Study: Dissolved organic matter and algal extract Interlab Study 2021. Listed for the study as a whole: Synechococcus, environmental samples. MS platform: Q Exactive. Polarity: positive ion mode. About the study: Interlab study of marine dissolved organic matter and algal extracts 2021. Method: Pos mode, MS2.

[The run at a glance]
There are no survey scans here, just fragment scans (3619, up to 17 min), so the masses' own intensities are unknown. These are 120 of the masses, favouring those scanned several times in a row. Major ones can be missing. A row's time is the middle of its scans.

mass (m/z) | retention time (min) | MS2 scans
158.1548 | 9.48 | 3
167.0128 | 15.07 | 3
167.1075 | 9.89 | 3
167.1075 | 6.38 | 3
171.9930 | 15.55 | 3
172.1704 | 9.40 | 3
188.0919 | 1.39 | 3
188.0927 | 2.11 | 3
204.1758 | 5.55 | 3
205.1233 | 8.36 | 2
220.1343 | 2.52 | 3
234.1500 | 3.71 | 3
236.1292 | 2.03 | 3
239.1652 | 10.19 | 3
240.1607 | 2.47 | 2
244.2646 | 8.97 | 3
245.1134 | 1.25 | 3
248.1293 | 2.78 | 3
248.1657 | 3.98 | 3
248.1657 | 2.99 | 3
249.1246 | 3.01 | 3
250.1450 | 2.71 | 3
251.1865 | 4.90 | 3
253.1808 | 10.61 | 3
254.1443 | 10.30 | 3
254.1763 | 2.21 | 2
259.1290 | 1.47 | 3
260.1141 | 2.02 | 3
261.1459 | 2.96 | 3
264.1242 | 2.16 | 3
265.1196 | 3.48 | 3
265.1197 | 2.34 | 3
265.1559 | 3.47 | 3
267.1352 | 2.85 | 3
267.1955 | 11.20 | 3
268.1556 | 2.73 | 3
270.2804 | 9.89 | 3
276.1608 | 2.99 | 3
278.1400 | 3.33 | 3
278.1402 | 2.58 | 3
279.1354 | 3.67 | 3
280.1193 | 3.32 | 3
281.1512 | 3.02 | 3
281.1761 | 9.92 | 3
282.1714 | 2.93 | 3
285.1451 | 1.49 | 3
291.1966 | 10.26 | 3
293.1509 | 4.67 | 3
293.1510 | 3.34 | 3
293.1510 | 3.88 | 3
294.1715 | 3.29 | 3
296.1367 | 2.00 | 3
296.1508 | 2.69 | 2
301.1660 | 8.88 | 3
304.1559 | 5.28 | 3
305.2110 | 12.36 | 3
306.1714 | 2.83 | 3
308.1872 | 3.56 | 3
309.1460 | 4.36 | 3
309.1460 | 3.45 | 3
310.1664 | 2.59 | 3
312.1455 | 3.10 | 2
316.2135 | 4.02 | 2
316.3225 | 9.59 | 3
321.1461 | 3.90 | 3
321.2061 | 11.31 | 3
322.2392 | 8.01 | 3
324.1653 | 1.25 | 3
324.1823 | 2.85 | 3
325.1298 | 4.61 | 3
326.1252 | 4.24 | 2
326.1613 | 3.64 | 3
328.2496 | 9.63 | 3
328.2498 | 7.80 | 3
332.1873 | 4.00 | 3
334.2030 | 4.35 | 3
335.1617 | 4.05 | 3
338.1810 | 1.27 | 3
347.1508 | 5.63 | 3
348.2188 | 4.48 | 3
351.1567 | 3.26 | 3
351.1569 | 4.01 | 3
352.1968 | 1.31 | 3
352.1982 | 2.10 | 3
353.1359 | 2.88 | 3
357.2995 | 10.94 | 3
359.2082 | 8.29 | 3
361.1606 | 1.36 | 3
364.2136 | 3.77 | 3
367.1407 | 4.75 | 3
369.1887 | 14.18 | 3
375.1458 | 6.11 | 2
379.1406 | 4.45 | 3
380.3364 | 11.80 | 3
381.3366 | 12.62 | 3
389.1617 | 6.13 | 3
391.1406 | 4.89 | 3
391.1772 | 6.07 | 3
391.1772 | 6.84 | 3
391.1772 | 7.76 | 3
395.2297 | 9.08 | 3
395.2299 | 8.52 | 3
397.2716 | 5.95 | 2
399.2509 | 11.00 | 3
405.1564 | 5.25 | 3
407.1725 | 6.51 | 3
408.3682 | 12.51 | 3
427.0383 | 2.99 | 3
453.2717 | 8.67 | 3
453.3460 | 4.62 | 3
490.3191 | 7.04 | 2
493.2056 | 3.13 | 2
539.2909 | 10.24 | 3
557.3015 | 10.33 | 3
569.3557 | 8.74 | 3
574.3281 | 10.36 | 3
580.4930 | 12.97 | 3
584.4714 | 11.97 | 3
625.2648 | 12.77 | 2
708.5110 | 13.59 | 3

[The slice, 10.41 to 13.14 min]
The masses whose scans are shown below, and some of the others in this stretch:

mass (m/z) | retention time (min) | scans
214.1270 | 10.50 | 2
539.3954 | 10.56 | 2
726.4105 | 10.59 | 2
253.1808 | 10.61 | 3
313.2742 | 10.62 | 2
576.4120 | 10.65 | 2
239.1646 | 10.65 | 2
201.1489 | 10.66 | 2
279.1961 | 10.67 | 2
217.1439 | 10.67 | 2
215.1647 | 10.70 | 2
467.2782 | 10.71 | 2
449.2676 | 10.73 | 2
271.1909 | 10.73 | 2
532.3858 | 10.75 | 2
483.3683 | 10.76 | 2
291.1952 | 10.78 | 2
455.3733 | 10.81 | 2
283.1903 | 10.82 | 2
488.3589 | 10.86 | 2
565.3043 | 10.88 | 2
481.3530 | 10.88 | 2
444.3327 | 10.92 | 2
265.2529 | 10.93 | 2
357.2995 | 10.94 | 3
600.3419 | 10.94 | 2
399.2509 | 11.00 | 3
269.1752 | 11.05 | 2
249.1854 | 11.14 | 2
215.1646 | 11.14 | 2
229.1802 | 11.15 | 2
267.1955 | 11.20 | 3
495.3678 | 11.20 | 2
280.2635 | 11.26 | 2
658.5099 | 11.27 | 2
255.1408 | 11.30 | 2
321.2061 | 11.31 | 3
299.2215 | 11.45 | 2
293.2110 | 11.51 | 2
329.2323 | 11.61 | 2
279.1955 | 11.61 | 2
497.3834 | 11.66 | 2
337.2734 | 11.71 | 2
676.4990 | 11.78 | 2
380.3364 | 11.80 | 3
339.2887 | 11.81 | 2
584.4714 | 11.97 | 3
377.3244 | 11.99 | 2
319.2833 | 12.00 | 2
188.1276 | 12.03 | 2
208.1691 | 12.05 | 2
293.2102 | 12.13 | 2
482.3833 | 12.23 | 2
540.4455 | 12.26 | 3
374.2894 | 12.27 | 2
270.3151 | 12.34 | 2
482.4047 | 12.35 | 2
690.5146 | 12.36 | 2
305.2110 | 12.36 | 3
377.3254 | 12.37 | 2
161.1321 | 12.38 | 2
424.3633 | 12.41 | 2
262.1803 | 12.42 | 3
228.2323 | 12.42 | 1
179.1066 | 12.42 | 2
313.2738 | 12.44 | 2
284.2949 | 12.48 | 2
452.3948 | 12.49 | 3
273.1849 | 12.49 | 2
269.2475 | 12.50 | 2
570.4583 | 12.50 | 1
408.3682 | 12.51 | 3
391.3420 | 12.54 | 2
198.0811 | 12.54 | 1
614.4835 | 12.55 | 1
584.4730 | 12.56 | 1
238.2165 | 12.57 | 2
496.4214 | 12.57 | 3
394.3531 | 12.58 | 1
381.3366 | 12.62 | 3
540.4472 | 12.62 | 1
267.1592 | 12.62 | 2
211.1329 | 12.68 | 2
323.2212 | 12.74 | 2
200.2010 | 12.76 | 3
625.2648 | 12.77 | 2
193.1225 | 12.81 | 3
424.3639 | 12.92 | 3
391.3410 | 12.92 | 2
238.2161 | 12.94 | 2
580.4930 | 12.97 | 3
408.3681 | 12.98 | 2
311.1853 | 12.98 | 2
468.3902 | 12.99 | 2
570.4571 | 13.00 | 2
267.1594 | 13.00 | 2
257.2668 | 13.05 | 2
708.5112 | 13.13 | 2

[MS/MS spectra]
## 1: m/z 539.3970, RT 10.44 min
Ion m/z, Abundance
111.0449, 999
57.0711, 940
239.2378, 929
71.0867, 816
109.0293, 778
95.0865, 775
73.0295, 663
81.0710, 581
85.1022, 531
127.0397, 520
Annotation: Ion formula C31H55O7+; adduct and structure open. Another ion of the same compound would help confirm this.
Peak formulas, by exact mass:
  239.2378 C16H31O+
  127.0397 C6H7O3+
  111.0449 C6H7O2+
  109.0293 C6H5O2+
  95.0865 C7H11+
  85.1022 C6H13+
  81.0710 C6H9+
  73.0295 C3H5O2+
  71.0867 C5H11+
  57.0711 C4H9+

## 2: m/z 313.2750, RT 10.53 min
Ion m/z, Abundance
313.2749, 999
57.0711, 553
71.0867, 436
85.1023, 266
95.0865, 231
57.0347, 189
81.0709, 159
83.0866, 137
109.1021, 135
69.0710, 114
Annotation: Ion formula C19H37O3+; adduct and structure open.
Peak formulas, by exact mass:
  313.2749 C19H37O3+ (precursor)
  109.1021 C8H13+
  95.0865 C7H11+
  85.1023 C6H13+
  83.0866 C6H11+
  81.0709 C6H9+
  71.0867 C5H11+
  69.0710 C5H9+
  57.0711 C4H9+
  57.0347 C3H5O+

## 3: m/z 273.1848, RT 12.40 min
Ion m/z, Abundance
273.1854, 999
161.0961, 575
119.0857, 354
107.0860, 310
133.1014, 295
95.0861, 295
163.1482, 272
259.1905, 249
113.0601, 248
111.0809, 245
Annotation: Ion formula probably C18H25O2+. Another ion of the same compound would help confirm this.
Peak formulas, by exact mass:
  273.1854 C18H25O2+ (precursor)
  163.1482 C12H19+
  119.0857 C9H11+
  113.0601 C6H9O2+
  111.0809 C7H11O+
  107.0860 C8H11+
  95.0861 C7H11+

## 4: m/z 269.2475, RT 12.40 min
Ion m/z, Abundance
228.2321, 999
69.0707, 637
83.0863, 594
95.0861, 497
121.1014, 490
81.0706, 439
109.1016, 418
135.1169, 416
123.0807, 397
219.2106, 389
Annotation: Likely formula C17H32O2 ([M+H]+, ion C17H33O2+). Class: Fatty Acyls.
Peak formulas, by exact mass:
  135.1169 C10H15+
  109.1016 C8H13+
  95.0861 C7H11+
  83.0863 C6H11+
  81.0706 C6H9+
  69.0707 C5H9+

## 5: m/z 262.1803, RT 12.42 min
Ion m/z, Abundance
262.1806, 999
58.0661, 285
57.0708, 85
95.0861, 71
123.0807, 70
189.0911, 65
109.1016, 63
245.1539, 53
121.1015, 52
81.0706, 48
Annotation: Ion formula probably C16H24NO2+. A better scan would help confirm this.
Peak formulas, by exact mass:
  262.1806 C16H24NO2+ (precursor)
  245.1539 C16H21O2+
  109.1016 C8H13+
  95.0861 C7H11+
  81.0706 C6H9+
  58.0661 C3H8N+
  57.0708 C4H9+

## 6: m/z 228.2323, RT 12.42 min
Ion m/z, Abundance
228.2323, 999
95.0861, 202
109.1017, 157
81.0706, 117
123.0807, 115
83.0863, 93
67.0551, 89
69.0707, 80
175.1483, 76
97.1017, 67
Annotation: Ion formula probably C14H30NO+. A better scan would help confirm this.
Peak formulas, by exact mass:
  228.2323 C14H30NO+ (precursor)
  109.1017 C8H13+
  97.1017 C7H13+
  95.0861 C7H11+
  83.0863 C6H11+
  81.0706 C6H9+
  69.0707 C5H9+
  67.0551 C5H7+

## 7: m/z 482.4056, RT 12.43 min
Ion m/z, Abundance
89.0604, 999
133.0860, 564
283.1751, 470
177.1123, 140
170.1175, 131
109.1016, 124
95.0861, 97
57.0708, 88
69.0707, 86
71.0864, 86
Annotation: Likely formula C25H52O7 ([M+NH4]+, ion C25H56NO7+).
Peak formulas, by exact mass:
  109.1016 C8H13+
  95.0861 C7H11+
  71.0864 C5H11+
  69.0707 C5H9+
  57.0708 C4H9+
Candidates for C25H52O7 [M+NH4]+, with the chance of each:
  CCCCCCCCCCCCCOCCOCCOCCOCCOCCOCCO (0.13)
  CCCCCCCCCCCC(C)OCCOCCOCCOCCOCCOCCO (in silico) (0.07)
  not listed (0.80)

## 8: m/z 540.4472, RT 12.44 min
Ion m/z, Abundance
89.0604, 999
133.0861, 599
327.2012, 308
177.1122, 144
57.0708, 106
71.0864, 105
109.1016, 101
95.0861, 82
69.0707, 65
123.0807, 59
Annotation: Tentatively CCCCCCCCCCCCCCOCCOCCOCCOCCOCCOCCOCCO or a related isomer (C28H58O8, [M+NH4]+).
Peak formulas, by exact mass:
  109.1016 C8H13+
  95.0861 C7H11+
  71.0864 C5H11+
  69.0707 C5H9+
  57.0708 C4H9+

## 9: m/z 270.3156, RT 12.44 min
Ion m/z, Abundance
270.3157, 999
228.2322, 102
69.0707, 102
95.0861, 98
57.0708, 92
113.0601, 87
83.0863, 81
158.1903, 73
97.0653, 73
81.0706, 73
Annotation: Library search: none. No formula scored well. Small ions: 69.0707 C5H9+, 57.0708 C4H9+.

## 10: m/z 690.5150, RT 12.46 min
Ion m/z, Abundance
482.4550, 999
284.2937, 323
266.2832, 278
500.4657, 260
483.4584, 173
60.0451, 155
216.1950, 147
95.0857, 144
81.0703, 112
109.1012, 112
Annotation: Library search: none. No formula scored well. Small ions: 109.1012 C8H13+, 95.0857 C7H11+, 81.0703 C6H9+, 60.0451 C2H6NO+.

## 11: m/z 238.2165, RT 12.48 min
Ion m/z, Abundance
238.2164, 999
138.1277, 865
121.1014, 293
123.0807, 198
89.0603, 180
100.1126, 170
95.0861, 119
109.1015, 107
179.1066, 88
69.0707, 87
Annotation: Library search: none. Tentative formulas, best first: C15H28NO+ 0.36. Small ions: 138.1277 C9H16N+, 109.1015 C8H13+, 100.1126 C6H14N+, 95.0861 C7H11+, 69.0707 C5H9+.

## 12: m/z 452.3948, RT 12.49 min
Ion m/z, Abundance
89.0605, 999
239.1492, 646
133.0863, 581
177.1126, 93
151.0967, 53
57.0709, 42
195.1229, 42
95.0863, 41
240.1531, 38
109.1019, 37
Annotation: [M+NH4]+ of C24H50O6; probably CCCCCCCCCCCCCCOCCOCCOCCOCCOCCO or a near isomer.
Peak formulas, by exact mass:
  239.1492 C10H23O6+
  195.1229 C8H19O5+
  151.0967 C6H15O4+
  95.0863 C7H11+
  57.0709 C4H9+

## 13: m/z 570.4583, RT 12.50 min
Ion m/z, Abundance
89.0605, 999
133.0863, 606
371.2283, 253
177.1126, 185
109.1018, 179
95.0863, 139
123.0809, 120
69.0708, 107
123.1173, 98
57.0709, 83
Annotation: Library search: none. No formula scored well. Small ions: 123.1173 C9H15+, 109.1018 C8H13+, 95.0863 C7H11+, 89.0605 C4H9O2+, 69.0708 C5H9+, 57.0709 C4H9+. Often a marker: 89.0605 (polyethylene glycol unit); isomers are possible.

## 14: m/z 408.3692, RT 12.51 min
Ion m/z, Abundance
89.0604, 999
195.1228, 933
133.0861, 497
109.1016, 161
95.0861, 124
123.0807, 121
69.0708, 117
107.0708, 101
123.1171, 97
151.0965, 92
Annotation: Tentatively 2-[2-[2-(2-tetradecoxyethoxy)ethoxy]ethoxy]ethanol, CCCCCCCCCCCCCCOCCOCCOCCOCCO or a related isomer (C22H46O5, [M+NH4]+).
Peak formulas, by exact mass:
  151.0965 C6H15O4+
  123.1171 C9H15+
  109.1016 C8H13+
  107.0708 C4H11O3+
  95.0861 C7H11+
  69.0708 C5H9+

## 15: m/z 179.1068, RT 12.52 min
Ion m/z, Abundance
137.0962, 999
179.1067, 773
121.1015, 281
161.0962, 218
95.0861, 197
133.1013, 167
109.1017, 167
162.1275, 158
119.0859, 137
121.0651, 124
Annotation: Likely formula C11H14O2 ([M+H]+, ion C11H15O2+).
Peak formulas, by exact mass:
  179.1067 C11H15O2+ (precursor)
  161.0962 C11H13O+
  137.0962 C9H13O+
  121.0651 C8H9O+
  119.0859 C9H11+
  109.1017 C8H13+
  95.0861 C7H11+
Candidates for C11H14O2 [M+H]+, with the chance of each:
  3-acetyl-2,4,4-trimethylcyclohexa-2,5-dien-1-one, CC(=O)C1=C(C)C(=O)C=CC1(C)C (0.16)
  2,6-dimethyl-6-(2-oxopropyl)cyclohexa-2,4-dien-1-one, CC(=O)CC1(C)C=CC=C(C)C1=O (0.10)
  5-acetyl-4,6,6-trimethylcyclohexa-2,4-dien-1-one, CC(=O)C1=C(C)C=CC(=O)C1(C)C (0.07)
  not listed (0.67)

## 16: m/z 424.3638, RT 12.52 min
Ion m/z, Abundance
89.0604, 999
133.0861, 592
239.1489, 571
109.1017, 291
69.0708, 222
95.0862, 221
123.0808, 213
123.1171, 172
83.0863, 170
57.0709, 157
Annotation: [M+NH4]+ of C22H46O6; probably Laureth-5, CCCCCCCCCCCCOCCOCCOCCOCCOCCO or a near isomer.
Peak formulas, by exact mass:
  123.1171 C9H15+
  109.1017 C8H13+
  95.0862 C7H11+
  83.0863 C6H11+
  69.0708 C5H9+
  57.0709 C4H9+
Candidates for C22H46O6 [M+NH4]+, with the chance of each:
  Laureth-5, CCCCCCCCCCCCOCCOCCOCCOCCOCCO (0.18)
  CCCCCCCCCCC(C)OCCOCCOCCOCCOCCO (0.08)
  CCCCCCCCCC(CC)OCCOCCOCCOCCOCCO (0.05)
  not listed (0.69)

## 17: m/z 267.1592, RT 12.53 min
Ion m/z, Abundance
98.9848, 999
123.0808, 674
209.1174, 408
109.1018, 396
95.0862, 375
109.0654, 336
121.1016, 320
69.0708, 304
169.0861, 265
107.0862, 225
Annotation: Ion formula C15H23O4+; adduct and structure open.
Peak formulas, by exact mass:
  209.1174 C12H17O3+
  169.0861 C9H13O3+
  109.1018 C8H13+
  109.0654 C7H9O+
  107.0862 C8H11+
  95.0862 C7H11+
  69.0708 C5H9+

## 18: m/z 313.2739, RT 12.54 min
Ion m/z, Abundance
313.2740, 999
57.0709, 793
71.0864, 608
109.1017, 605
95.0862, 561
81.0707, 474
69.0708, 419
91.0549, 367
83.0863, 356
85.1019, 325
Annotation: Probably MG 16:0, C19H38O4, as [M+H-H2O]+.
Peak formulas, by exact mass:
  313.2740 C19H37O3+ (precursor)
  109.1017 C8H13+
  95.0862 C7H11+
  91.0549 C7H7+
  85.1019 C6H13+
  83.0863 C6H11+
  81.0707 C6H9+
  71.0864 C5H11+
  69.0708 C5H9+
  57.0709 C4H9+

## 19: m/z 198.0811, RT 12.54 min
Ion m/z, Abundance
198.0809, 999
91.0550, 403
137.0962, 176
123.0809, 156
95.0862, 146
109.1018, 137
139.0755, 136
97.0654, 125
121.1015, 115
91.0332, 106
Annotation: Ion formula probably C7H12N5S+. This spectrum alone may not be enough to confirm it.
Peak formulas, by exact mass:
  198.0809 C7H12N5S+ (precursor)
  137.0962 C7H11N3+•
  91.0332 C2H7N2S+
Candidates for C7H11N5S [M+H]+, with the chance of each:
  2-N-cyclopropyl-6-methylsulfanyl-1,3,5-triazine-2,4-diamine, CSc1nc(N)nc(NC2CC2)n1 (0.25)
  6-methylsulfanyl-2-N-prop-2-enyl-1,3,5-triazine-2,4-diamine, C=CCNc1nc(N)nc(SC)n1 (0.04)
  not listed (0.71)

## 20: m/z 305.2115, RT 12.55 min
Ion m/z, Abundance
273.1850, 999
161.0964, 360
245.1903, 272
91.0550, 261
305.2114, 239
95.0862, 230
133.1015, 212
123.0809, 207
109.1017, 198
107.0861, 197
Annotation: Ion formula C19H29O3+; adduct and structure open.
Peak formulas, by exact mass:
  305.2114 C19H29O3+ (precursor)
  245.1903 C17H25O+
  161.0964 C11H13O+
  109.1017 C8H13+
  107.0861 C8H11+
  95.0862 C7H11+
  91.0550 C7H7+
Candidates for C19H28O3 [M+H]+, with the chance of each:
  CCC=CC=C1C(=O)C=CC1CCCCCCCC(=O)OC (0.20)
  not listed (0.80)

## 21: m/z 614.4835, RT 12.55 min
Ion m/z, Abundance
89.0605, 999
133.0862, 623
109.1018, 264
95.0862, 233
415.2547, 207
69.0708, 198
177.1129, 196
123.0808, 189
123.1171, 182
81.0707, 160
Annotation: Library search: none. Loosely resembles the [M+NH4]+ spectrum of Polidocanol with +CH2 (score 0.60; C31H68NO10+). No formula scored well. Small ions: 123.1171 C9H15+, 109.1018 C8H13+, 95.0862 C7H11+, 89.0605 C4H9O2+, 81.0707 C6H9+, 69.0708 C5H9+. Often a marker: 89.0605 (polyethylene glycol unit); isomers are possible.

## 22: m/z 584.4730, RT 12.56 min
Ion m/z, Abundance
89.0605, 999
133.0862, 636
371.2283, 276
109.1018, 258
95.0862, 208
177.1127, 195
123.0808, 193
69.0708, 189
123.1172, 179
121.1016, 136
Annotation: Ion formula probably C30H66NO9+. A better scan would help confirm this.
Peak formulas, by exact mass:
  371.2283 C16H35O9+
  177.1127 C8H17O4+
  123.1172 C9H15+
  109.1018 C8H13+
  95.0862 C7H11+
  89.0605 C4H9O2+
  69.0708 C5H9+
Candidates for C30H62O9 [M+NH4]+, with the chance of each:
  CCCCCCCCCCCCCCOCCOCCOCCOCCOCCOCCOCCOCCO (0.32)
  not listed (0.68)

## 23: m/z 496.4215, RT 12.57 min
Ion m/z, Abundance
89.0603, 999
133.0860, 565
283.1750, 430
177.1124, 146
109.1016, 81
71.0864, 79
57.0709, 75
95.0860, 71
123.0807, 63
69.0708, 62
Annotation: Likely formula C26H54O7 ([M+NH4]+, ion C26H58NO7+).
Peak formulas, by exact mass:
  109.1016 C8H13+
  95.0860 C7H11+
  71.0864 C5H11+
  69.0708 C5H9+
  57.0709 C4H9+

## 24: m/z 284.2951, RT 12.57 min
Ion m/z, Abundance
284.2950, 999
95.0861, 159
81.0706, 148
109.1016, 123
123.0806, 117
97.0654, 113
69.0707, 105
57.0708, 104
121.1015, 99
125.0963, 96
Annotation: Ion formula probably C18H38NO+.
Peak formulas, by exact mass:
  284.2950 C18H38NO+ (precursor)
  125.0963 C8H13O+
  109.1016 C8H13+
  97.0654 C6H9O+
  95.0861 C7H11+
  81.0706 C6H9+
  69.0707 C5H9+
  57.0708 C4H9+

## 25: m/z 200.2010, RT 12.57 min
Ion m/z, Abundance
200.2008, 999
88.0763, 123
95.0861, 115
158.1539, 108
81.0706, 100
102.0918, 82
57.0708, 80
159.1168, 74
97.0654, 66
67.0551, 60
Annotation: Likely formula C12H25NO ([M+H]+, ion C12H26NO+).
Peak formulas, by exact mass:
  200.2008 C12H26NO+ (precursor)
  158.1539 C9H20NO+
  102.0918 C5H12NO+
  97.0654 C6H9O+
  95.0861 C7H11+
  88.0763 C4H10NO+
  81.0706 C6H9+
  67.0551 C5H7+
  57.0708 C4H9+

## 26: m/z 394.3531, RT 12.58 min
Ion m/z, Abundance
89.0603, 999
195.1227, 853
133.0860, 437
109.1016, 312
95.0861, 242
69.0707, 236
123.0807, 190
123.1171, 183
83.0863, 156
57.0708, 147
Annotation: Likely formula C21H44O5 ([M+NH4]+, ion C21H48NO5+). Class: Organooxygen compounds. A better scan would help confirm this.
Peak formulas, by exact mass:
  123.1171 C9H15+
  109.1016 C8H13+
  95.0861 C7H11+
  83.0863 C6H11+
  69.0707 C5H9+
  57.0708 C4H9+
Candidates for C21H44O5 [M+NH4]+, with the chance of each:
  2-[2-[2-(2-tridecoxyethoxy)ethoxy]ethoxy]ethanol, CCCCCCCCCCCCCOCCOCCOCCOCCO (0.10)
  2-[2-[2-(2-tridecan-7-yloxyethoxy)ethoxy]ethoxy]ethanol, CCCCCCC(CCCCCC)OCCOCCOCCOCCO (0.05)
  CCCCCCCCCCCC(C)OCCOCCOCCOCCO (in silico) (0.04)
  not listed (0.81)

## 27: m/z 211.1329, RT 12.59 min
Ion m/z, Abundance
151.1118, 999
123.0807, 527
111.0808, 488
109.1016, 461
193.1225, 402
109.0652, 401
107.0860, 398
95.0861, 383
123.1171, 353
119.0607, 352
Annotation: Likely formula C12H18O3 ([M+H]+, ion C12H19O3+).
Peak formulas, by exact mass:
  193.1225 C12H17O2+
  151.1118 C10H15O+
  123.1171 C9H15+
  111.0808 C7H11O+
  109.1016 C8H13+
  109.0652 C7H9O+
  107.0860 C8H11+
  95.0861 C7H11+

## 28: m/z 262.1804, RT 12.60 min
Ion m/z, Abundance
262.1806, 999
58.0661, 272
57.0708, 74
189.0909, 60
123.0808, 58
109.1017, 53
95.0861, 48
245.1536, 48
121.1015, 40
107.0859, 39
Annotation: Likely formula C16H23NO2 ([M+H]+, ion C16H24NO2+). A better scan would help confirm this.
Peak formulas, by exact mass:
  262.1806 C16H24NO2+ (precursor)
  109.1017 C8H13+
  107.0859 C8H11+
  95.0861 C7H11+
  58.0661 C3H8N+
  57.0708 C4H9+

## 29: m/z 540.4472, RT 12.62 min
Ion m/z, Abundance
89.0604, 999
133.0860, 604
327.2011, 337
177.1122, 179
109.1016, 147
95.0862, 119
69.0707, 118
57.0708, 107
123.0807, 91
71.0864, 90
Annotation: Ion formula probably C28H62NO8+. A better scan would help confirm this.
Peak formulas, by exact mass:
  109.1016 C8H13+
  95.0862 C7H11+
  71.0864 C5H11+
  69.0707 C5H9+
  57.0708 C4H9+
Candidates for C28H58O8 [M+NH4]+, with the chance of each:
  CCCCCCCCCCCCCCOCCOCCOCCOCCOCCOCCOCCO (0.24)
  not listed (0.76)

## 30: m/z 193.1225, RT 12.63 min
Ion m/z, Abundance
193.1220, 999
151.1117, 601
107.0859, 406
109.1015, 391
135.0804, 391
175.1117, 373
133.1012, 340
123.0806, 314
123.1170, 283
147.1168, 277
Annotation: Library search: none. No formula scored well. Precursor loses H2O to 175.1117, C2H2O to 151.1117, CH2O2 to 147.1168. Small ions: 123.1170 C9H15+, 109.1015 C8H13+, 107.0859 C8H11+.

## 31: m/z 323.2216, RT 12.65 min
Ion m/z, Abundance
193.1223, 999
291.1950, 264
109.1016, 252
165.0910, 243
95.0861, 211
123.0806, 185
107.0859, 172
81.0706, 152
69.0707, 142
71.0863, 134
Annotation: Likely formula C19H30O4 ([M+H]+, ion C19H31O4+).
Peak formulas, by exact mass:
  165.0910 C10H13O2+
  109.1016 C8H13+
  107.0859 C8H11+
  95.0861 C7H11+
  81.0706 C6H9+
  71.0863 C5H11+
  69.0707 C5H9+

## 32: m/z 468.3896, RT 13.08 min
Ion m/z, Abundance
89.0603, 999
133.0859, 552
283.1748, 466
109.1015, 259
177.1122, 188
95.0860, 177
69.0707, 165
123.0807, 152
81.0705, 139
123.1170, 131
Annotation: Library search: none. No formula scored well. Small ions: 123.1170 C9H15+, 109.1015 C8H13+, 95.0860 C7H11+, 89.0603 C4H9O2+, 81.0705 C6H9+, 69.0707 C5H9+. Often a marker: 89.0603 (polyethylene glycol unit); isomers are possible.

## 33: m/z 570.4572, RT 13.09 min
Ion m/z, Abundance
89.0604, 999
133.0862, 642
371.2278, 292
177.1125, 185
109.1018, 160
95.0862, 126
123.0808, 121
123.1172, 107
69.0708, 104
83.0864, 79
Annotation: Ion formula probably C29H64NO9+. A better scan would help confirm this.
Peak formulas, by exact mass:
  371.2278 C16H35O9+
  177.1125 C8H17O4+
  123.1172 C9H15+
  109.1018 C8H13+
  95.0862 C7H11+
  89.0604 C4H9O2+
  83.0864 C6H11+
  69.0708 C5H9+
Candidates for C29H60O9 [M+NH4]+, with the chance of each:
  CCCCCCCCCCCC(C)OCCOCCOCCOCCOCCOCCOCCOCCO (0.14)
  CCCCCCCCCCCCCOCCOCCOCCOCCOCCOCCOCCOCCO (0.08)
  not listed (0.78)

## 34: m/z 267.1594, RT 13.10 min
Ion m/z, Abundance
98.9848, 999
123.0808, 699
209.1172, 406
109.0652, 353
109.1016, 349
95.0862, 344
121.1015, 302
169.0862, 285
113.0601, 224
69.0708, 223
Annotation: Ion formula C15H23O4+; adduct and structure open.
Peak formulas, by exact mass:
  169.0862 C9H13O3+
  113.0601 C6H9O2+
  109.1016 C8H13+
  109.0652 C7H9O+
  95.0862 C7H11+
  69.0708 C5H9+

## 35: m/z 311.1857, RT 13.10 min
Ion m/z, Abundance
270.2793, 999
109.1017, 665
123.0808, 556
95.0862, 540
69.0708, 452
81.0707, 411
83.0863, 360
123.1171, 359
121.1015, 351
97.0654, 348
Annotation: Ion formula probably C17H27O5+. Another ion of the same compound would help confirm this.
Peak formulas, by exact mass:
  123.1171 C9H15+
  109.1017 C8H13+
  97.0654 C6H9O+
  95.0862 C7H11+
  83.0863 C6H11+
  81.0707 C6H9+
  69.0708 C5H9+

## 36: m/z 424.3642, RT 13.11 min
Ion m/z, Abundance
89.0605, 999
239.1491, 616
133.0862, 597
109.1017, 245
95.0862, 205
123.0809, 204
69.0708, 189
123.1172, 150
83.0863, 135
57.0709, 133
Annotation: Tentatively Laureth-5, CCCCCCCCCCCCOCCOCCOCCOCCOCCO or a related isomer (C22H46O6, [M+NH4]+). A better scan would help confirm this.
Peak formulas, by exact mass:
  123.1172 C9H15+
  109.1017 C8H13+
  95.0862 C7H11+
  83.0863 C6H11+
  69.0708 C5H9+
  57.0709 C4H9+
Candidates for C22H46O6 [M+NH4]+, with the chance of each:
  Laureth-5, CCCCCCCCCCCCOCCOCCOCCOCCOCCO (0.15)
  CCCCCCCCCCC(C)OCCOCCOCCOCCOCCO (0.06)
  CCCCCCCCCC(CC)OCCOCCOCCOCCOCCO (0.04)
  not listed (0.75)

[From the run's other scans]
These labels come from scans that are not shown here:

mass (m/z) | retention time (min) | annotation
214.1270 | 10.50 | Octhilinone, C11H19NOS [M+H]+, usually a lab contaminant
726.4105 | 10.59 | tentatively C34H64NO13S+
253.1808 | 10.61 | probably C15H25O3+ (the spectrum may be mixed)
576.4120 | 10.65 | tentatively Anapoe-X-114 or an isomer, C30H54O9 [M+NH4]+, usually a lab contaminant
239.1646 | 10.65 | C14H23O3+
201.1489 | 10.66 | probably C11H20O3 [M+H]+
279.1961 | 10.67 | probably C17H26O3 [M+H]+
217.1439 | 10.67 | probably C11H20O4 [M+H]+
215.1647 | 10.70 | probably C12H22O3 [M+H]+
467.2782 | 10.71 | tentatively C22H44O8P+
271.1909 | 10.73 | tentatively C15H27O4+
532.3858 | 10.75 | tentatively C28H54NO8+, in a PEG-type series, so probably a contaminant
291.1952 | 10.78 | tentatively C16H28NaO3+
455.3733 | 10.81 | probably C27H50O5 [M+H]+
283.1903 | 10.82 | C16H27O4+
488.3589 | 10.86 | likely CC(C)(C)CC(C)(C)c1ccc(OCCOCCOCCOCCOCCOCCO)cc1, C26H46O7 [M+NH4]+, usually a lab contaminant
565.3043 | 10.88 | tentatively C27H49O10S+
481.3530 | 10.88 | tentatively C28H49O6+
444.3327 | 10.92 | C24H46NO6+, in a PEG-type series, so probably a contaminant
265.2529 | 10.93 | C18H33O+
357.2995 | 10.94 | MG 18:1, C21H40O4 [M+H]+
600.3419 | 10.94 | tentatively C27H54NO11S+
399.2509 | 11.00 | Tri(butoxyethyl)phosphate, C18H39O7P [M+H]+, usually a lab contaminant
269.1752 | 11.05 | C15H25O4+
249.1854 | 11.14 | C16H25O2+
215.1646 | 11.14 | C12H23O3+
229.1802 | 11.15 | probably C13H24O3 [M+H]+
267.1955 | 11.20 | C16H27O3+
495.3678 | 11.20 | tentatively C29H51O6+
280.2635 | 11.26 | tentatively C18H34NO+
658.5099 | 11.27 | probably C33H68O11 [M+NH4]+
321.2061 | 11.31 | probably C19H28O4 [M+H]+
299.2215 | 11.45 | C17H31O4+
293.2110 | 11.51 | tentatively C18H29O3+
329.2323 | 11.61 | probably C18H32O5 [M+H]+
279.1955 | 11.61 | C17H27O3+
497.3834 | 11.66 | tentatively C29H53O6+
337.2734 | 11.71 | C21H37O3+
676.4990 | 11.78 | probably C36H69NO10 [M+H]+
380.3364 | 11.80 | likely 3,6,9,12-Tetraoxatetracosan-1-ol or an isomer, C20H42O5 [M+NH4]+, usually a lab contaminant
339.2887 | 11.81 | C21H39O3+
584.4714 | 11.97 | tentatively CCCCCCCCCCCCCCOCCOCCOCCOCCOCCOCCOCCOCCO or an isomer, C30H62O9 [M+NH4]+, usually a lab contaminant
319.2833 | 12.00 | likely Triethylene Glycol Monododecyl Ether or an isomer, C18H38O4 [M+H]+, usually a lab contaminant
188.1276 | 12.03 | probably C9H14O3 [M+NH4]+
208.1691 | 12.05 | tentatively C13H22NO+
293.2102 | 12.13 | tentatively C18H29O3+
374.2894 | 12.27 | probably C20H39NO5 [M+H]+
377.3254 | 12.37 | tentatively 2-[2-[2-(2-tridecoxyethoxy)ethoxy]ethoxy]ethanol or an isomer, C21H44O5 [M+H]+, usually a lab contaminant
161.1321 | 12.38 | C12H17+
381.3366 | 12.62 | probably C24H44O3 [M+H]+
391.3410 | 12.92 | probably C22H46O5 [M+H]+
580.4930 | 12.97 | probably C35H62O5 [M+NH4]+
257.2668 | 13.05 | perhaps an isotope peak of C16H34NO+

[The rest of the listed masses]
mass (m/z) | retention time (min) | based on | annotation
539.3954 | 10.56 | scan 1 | probably C31H55O7+
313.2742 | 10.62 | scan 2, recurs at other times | C19H37O3+ (perhaps background, or a peak's tail)
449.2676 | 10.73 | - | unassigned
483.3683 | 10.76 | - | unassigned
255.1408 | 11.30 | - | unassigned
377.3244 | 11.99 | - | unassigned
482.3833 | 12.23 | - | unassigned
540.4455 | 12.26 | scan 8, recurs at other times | tentatively CCCCCCCCCCCCCCOCCOCCOCCOCCOCCOCCOCCO or an isomer, C28H58O8 [M+NH4]+, usually a lab contaminant (perhaps background, or a peak's tail)
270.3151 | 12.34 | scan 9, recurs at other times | unassigned (perhaps background, or a peak's tail)
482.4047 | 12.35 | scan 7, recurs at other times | probably C25H52O7 [M+NH4]+ (perhaps background, or a peak's tail)
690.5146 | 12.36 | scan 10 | unassigned
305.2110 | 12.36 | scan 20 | C19H29O3+
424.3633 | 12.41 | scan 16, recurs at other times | likely Laureth-5 or an isomer, C22H46O6 [M+NH4]+, usually a lab contaminant (perhaps background, or a peak's tail)
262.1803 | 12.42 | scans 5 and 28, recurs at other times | probably C16H23NO2 [M+H]+ (perhaps background, or a peak's tail)
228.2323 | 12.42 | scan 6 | tentatively C14H30NO+
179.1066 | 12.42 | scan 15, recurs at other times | probably C11H14O2 [M+H]+ (perhaps background, or a peak's tail)
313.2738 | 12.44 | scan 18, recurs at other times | likely MG 16:0, C19H38O4 [M+H-H2O]+ (perhaps background, or a peak's tail)
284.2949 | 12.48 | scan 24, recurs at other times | tentatively C18H38NO+ (perhaps background, or a peak's tail)
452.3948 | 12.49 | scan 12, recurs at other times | likely CCCCCCCCCCCCCCOCCOCCOCCOCCOCCO or an isomer, C24H50O6 [M+NH4]+, usually a lab contaminant (perhaps background, or a peak's tail)
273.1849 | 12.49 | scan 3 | tentatively C18H25O2+
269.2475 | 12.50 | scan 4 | probably C17H32O2 [M+H]+
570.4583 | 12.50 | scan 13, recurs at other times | unassigned (perhaps background, or a peak's tail)
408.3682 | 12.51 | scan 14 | tentatively 2-[2-[2-(2-tetradecoxyethoxy)ethoxy]ethoxy]ethanol or an isomer, C22H46O5 [M+NH4]+, usually a lab contaminant
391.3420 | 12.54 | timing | probably [M+H]+ of the molecule that gives 408.3682 (C22H46O5), usually a lab contaminant
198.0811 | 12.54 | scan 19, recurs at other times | tentatively C7H12N5S+ (perhaps background, or a peak's tail)
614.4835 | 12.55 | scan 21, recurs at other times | unassigned (perhaps background, or a peak's tail)
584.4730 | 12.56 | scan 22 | tentatively C30H66NO9+
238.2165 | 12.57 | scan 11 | unassigned
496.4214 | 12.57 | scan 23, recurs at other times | probably C26H54O7 [M+NH4]+ (perhaps background, or a peak's tail)
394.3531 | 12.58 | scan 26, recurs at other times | probably C21H44O5 [M+NH4]+ (perhaps background, or a peak's tail)
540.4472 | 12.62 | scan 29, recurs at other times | tentatively C28H62NO8+ (perhaps background, or a peak's tail)
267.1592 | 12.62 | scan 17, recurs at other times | C15H23O4+ (perhaps background, or a peak's tail)
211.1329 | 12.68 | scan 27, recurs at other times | probably C12H18O3 [M+H]+ (perhaps background, or a peak's tail)
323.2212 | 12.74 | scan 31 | probably C19H30O4 [M+H]+
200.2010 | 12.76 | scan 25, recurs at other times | probably C12H25NO [M+H]+ (perhaps background, or a peak's tail)
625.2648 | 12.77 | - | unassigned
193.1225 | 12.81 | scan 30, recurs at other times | unassigned (perhaps background, or a peak's tail)
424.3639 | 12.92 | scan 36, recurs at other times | tentatively Laureth-5 or an isomer, C22H46O6 [M+NH4]+, usually a lab contaminant (perhaps background, or a peak's tail)
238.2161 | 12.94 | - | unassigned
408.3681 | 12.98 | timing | probably [M+NH4]+ of the molecule that gives 391.3410 (C22H46O5)
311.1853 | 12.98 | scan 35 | tentatively C17H27O5+
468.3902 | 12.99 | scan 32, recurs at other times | unassigned (perhaps background, or a peak's tail)
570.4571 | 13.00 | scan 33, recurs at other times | tentatively C29H64NO9+ (perhaps background, or a peak's tail)
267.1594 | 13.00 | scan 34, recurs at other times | C15H23O4+ (perhaps background, or a peak's tail)
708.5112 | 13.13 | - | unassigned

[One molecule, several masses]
- At 12.51 min, 2 masses probably come from one molecule, tentatively 2-[2-[2-(2-tetradecoxyethoxy)ethoxy]ethoxy]ethanol or an isomer (C22H46O5), usually a lab contaminant: 408.3682 [M+NH4]+ and 391.3420 [M+H]+.
- At 12.92 min, 2 masses probably come from one molecule, C22H46O5: 391.3410 [M+H]+ and 408.3681 [M+NH4]+.